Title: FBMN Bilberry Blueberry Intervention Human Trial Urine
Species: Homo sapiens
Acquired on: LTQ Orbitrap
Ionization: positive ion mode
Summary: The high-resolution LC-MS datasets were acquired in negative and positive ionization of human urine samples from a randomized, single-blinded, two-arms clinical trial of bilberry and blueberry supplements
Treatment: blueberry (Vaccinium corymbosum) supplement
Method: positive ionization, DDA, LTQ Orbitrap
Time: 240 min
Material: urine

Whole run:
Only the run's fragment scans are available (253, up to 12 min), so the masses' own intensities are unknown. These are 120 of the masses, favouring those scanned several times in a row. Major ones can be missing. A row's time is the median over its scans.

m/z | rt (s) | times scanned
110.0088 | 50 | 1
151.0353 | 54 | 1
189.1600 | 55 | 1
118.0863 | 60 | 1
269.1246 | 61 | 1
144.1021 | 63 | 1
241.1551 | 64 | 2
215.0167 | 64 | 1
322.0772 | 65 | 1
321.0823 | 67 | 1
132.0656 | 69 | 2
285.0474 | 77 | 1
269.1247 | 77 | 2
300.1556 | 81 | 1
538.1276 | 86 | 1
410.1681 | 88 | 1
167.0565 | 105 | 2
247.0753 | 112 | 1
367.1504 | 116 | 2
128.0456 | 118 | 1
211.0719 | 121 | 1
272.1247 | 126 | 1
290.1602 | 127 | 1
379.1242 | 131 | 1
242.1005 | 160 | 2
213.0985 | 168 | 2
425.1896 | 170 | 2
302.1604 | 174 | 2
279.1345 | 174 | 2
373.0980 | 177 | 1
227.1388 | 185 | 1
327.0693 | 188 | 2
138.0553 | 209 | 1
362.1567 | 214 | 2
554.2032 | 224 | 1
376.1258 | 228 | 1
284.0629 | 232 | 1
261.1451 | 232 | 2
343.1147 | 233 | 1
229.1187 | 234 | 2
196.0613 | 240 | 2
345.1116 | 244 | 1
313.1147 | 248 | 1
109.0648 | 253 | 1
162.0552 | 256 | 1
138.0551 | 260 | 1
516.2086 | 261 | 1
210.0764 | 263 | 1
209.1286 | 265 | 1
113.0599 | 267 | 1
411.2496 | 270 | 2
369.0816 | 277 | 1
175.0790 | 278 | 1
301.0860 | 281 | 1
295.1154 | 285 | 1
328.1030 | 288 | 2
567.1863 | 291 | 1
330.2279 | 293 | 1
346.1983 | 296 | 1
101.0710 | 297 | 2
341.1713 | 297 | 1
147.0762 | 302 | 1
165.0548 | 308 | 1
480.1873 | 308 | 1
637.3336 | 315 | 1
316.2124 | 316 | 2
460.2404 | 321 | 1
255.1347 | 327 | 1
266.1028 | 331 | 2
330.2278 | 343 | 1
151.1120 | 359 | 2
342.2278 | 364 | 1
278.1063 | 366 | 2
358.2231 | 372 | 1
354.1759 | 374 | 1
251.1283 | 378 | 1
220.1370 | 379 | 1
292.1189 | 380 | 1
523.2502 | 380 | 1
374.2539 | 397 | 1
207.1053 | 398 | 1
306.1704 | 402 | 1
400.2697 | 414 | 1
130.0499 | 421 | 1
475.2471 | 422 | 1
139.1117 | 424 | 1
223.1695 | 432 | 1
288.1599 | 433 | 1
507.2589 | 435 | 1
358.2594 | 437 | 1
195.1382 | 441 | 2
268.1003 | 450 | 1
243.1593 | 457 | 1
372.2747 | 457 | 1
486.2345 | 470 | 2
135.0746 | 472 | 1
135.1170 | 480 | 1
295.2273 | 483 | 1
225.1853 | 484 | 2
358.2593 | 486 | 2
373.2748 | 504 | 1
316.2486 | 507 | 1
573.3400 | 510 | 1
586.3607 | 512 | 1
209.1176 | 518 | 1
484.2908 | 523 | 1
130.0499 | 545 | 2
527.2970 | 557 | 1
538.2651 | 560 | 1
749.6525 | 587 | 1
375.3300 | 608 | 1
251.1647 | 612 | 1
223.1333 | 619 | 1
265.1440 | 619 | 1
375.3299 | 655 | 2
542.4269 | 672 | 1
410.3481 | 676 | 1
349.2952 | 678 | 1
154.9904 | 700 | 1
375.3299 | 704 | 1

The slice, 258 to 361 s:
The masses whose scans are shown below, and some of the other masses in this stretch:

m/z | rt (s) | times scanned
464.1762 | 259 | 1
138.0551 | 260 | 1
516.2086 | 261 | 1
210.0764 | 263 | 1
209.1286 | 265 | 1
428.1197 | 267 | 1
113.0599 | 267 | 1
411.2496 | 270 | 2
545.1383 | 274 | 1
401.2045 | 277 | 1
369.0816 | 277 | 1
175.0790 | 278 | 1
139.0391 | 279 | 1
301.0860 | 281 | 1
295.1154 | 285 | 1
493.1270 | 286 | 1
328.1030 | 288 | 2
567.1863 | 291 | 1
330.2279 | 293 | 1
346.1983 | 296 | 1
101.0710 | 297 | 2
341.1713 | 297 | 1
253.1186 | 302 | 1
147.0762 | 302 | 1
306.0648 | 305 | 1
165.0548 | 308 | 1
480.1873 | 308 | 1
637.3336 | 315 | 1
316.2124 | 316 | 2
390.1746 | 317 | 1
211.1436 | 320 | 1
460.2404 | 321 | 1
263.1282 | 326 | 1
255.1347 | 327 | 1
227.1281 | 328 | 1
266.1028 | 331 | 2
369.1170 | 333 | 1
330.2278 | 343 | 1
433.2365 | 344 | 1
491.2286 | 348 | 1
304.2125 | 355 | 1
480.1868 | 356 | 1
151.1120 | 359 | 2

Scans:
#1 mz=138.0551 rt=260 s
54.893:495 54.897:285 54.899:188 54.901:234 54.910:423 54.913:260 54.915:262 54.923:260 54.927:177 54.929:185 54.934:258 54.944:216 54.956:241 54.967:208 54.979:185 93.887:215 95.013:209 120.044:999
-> Neutral losses: H2O to 120.044.

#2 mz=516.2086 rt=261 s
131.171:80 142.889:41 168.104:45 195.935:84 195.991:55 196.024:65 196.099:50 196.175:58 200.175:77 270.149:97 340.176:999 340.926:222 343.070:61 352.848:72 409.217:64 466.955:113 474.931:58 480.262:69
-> Neutral losses: C6H8O6 to 340.176. Ion formula probably C23H34NO12+. This scan alone may not settle the call.

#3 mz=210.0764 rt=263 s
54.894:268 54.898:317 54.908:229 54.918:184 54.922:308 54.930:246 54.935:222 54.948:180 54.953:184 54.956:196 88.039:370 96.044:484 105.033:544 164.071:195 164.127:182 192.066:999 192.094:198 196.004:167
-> Neutral losses: H2O to 192.066, CH2O2 to 164.071. Ion formula probably C10H12NO4+. Some main peaks are unassigned, so the spectrum may be mixed.

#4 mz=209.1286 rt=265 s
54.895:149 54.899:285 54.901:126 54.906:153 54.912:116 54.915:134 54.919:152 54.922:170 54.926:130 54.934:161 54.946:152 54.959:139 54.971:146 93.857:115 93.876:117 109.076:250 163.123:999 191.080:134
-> Neutral losses: CH2O2 to 163.123. Ion formula probably C11H17N2O2+. Some main peaks are unassigned, so the spectrum may be mixed.

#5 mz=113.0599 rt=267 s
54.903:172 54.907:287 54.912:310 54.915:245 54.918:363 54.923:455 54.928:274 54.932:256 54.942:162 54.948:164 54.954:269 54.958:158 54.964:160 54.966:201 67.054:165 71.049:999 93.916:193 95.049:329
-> Neutral losses: H2O to 95.049, C2H2O to 71.049, CH2O2 to 67.054. Ion C6H9O2+, likely [M+H]+ of C6H8O2; structure open. Some main peaks are unassigned, so the spectrum may be mixed.

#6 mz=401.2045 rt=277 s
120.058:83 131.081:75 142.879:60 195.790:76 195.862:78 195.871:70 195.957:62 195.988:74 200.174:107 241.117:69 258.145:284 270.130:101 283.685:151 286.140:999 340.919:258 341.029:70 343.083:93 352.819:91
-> No annotation.

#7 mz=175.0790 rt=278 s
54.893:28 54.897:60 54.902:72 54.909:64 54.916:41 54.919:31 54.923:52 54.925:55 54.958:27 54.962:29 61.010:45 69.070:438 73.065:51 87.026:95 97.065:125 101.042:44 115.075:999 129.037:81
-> The ion is C8H15O2S+.

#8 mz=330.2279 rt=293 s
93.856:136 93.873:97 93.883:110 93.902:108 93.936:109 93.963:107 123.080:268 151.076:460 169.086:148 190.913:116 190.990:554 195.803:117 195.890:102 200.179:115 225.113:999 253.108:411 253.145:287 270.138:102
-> Ion formula probably C17H32NO5+. This spectrum alone may not be enough to confirm it. Some main peaks are unassigned, so the spectrum may be mixed.

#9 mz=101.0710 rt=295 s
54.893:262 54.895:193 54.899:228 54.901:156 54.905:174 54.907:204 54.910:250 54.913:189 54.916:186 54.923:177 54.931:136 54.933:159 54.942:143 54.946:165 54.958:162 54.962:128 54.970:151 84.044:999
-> Neutral losses: NH3 to 84.044. Ion C4H9N2O+, likely [M+H]+ of C4H8N2O; structure open. Some main peaks are unassigned, so the spectrum may be mixed.

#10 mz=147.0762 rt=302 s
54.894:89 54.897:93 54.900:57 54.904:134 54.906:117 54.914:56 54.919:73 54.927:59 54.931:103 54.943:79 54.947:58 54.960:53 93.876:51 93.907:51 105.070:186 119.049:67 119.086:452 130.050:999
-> Neutral losses: NH3 to 130.050. Ion formula probably C5H11N2O3+. This scan alone may not settle the call.

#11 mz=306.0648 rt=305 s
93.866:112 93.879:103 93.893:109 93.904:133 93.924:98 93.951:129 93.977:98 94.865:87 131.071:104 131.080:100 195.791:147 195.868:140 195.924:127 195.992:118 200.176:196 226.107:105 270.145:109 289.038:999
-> Neutral losses: NH3 to 289.038, SO3 to 226.107.

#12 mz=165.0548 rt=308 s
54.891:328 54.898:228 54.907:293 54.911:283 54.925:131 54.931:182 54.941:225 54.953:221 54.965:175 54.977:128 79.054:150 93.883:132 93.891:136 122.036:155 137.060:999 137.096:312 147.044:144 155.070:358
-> Neutral losses: H2O to 147.044, CO to 137.060, C3H2O3 to 79.054. Ion formula probably C9H9O3+. Some main peaks are unassigned, so the spectrum may be mixed.

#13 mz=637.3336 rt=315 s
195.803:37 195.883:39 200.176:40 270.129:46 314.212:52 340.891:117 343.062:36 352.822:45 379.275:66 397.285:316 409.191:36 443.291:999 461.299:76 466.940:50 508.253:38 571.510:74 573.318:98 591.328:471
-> Neutral losses: CH2O2 to 591.328.

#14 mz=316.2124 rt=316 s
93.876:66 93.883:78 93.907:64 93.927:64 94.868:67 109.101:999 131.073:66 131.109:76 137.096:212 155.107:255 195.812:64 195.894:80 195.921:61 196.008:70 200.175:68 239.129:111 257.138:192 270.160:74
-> Neutral losses: C3H9N to 257.138. The ion is C16H30NO5+. This scan alone may not settle the call.

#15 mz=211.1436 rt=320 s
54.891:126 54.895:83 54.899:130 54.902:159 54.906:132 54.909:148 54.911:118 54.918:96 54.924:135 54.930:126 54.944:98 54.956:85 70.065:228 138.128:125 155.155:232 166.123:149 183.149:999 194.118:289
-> Neutral losses: NH3 to 194.118, CO to 183.149, CH3NO to 166.123. Tentatively Cyclo(proline-leucine), CC(C)CC1NC(=O)C2CCCN2C1=O or a related isomer (C11H18N2O2, [M+H]+). Likely class: Carboxylic acids and derivatives.

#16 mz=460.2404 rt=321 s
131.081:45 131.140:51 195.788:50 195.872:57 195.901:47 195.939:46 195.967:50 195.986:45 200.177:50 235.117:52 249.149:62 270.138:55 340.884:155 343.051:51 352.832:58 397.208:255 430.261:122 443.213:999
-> Neutral losses: NH3 to 443.213.

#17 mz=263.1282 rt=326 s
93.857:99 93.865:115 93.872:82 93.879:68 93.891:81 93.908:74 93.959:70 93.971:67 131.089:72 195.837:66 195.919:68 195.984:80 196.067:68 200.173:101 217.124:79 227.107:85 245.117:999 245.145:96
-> Neutral losses: H2O to 245.117. Ion formula probably C15H19O4+. This spectrum alone may not be enough to confirm it.

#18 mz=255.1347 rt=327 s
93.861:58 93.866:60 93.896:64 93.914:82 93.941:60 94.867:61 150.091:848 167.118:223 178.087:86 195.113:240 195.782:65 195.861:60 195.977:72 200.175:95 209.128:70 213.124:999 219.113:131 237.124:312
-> Neutral losses: H2O to 237.124, 2 H2O to 219.113, C2H2O to 213.124, C2H4O2 to 195.113. Ion C12H19N2O4+, likely [M+H]+ of C12H18N2O4; structure open. Likely class: Carboxylic acids and derivatives.
Ranked candidates for C12H18N2O4 [M+H]+: 2-acetamido-6-(5-oxo-2H-pyrrol-1-yl)hexanoic acid, CC(=O)NC(CCCCN1CC=CC1=O)C(=O)O: 0.10; CC#CC(=O)NCCCCC(NC(C)=O)C(=O)O (in silico): 0.06; not listed: 0.84

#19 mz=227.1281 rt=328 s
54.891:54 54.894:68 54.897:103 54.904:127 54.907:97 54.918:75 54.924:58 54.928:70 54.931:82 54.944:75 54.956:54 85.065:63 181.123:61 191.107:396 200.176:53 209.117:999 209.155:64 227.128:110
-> Neutral losses: H2O to 209.117, 2 H2O to 191.107. Ion formula probably C12H19O4+.

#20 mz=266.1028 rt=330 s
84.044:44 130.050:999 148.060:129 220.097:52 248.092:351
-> Neutral losses: H2O to 248.092. Tentatively N-Phenylacetylglutamic acid, O=C(O)CCC(NC(=O)Cc1ccccc1)C(=O)O (C13H15NO5, [M+H]+).
Ranked candidates for C13H15NO5 [M+H]+: N-Phenylacetylglutamic acid, O=C(O)CCC(NC(=O)Cc1ccccc1)C(=O)O: 0.51; not listed: 0.49

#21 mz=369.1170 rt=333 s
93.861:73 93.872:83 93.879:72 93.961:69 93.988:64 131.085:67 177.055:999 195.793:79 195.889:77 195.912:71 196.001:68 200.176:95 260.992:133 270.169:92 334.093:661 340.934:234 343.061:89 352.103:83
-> Ion formula probably C17H21O9+. This scan alone may not settle the call. Some main peaks are unassigned, so the spectrum may be mixed.

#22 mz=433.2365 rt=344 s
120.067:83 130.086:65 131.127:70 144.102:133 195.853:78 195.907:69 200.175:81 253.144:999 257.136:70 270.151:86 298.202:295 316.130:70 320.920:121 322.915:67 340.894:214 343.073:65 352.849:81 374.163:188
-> Neutral losses: C3H9N to 374.163.

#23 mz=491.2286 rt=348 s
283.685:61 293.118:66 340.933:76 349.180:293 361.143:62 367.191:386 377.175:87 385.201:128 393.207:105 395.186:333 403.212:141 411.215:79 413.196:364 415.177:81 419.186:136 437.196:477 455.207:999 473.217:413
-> Ion C26H35O9+, likely [M+H]+ of C26H34O9; structure open.
Ranked candidates for C26H34O9 [M+H]+: deoxylimonoic acid D-ring-lactone, CC1=C2CC(=O)OC(c3ccoc3)C2(C)CCC1C1(CO)C(CC(=O)O)OC(C)(C)C1CC(=O)O: 0.12; not listed: 0.88

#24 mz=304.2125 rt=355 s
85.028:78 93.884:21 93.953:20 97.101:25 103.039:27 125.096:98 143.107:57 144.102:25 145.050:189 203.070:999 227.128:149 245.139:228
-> Neutral losses: C3H9N to 245.139. Ion formula probably C15H30NO5+. Some main peaks are unassigned, so the spectrum may be mixed.

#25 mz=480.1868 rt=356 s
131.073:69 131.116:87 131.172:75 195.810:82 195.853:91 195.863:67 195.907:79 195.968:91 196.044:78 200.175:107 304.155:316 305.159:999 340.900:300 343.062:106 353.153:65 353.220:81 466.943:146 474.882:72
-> Neutral losses: C6H8O6 to 304.155. Ion formula probably C23H30NO10+.

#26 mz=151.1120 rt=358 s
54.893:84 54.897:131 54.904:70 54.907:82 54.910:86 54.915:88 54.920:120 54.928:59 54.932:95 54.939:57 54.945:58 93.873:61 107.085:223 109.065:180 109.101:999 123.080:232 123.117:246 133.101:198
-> The ion is C10H15O+.

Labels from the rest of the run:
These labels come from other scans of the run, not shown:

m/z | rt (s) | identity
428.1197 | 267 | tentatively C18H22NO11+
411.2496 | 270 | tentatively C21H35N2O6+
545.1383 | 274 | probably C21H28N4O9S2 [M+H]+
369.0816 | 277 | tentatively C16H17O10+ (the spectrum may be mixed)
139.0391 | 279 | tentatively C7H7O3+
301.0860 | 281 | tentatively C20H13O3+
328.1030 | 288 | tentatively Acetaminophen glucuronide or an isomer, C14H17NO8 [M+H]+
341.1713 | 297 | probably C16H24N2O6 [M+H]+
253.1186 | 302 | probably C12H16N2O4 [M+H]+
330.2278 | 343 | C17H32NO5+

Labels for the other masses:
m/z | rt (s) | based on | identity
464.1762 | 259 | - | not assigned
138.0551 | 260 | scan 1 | not assigned
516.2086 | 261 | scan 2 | tentatively C23H34NO12+
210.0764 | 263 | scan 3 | tentatively C10H12NO4+ (the spectrum may be mixed)
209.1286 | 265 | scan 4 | tentatively C11H17N2O2+ (the spectrum may be mixed)
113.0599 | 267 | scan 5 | probably C6H8O2 [M+H]+ (the spectrum may be mixed)
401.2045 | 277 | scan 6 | not assigned
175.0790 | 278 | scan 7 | C8H15O2S+
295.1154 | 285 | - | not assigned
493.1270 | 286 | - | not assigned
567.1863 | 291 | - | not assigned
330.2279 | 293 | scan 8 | tentatively C17H32NO5+ (the spectrum may be mixed)
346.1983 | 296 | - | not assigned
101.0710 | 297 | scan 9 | probably C4H8N2O [M+H]+ (the spectrum may be mixed)
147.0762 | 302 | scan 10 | tentatively C5H11N2O3+
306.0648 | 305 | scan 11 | not assigned
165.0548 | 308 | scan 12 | tentatively C9H9O3+ (the spectrum may be mixed)
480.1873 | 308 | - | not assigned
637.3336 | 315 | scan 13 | not assigned
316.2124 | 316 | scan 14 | probably C16H30NO5+
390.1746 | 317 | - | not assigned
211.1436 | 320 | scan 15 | tentatively Cyclo(proline-leucine) or an isomer, C11H18N2O2 [M+H]+
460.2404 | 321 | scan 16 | not assigned
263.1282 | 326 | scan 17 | tentatively C15H19O4+
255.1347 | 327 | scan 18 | probably C12H18N2O4 [M+H]+
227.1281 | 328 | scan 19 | tentatively C12H19O4+
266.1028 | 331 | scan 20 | tentatively N-Phenylacetylglutamic acid, C13H15NO5 [M+H]+
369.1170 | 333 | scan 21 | tentatively C17H21O9+ (the spectrum may be mixed)
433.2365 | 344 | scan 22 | not assigned
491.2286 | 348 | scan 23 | probably C26H34O9 [M+H]+
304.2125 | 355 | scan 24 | tentatively C15H30NO5+ (the spectrum may be mixed)
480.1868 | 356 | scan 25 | tentatively C23H30NO10+
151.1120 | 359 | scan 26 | C10H15O+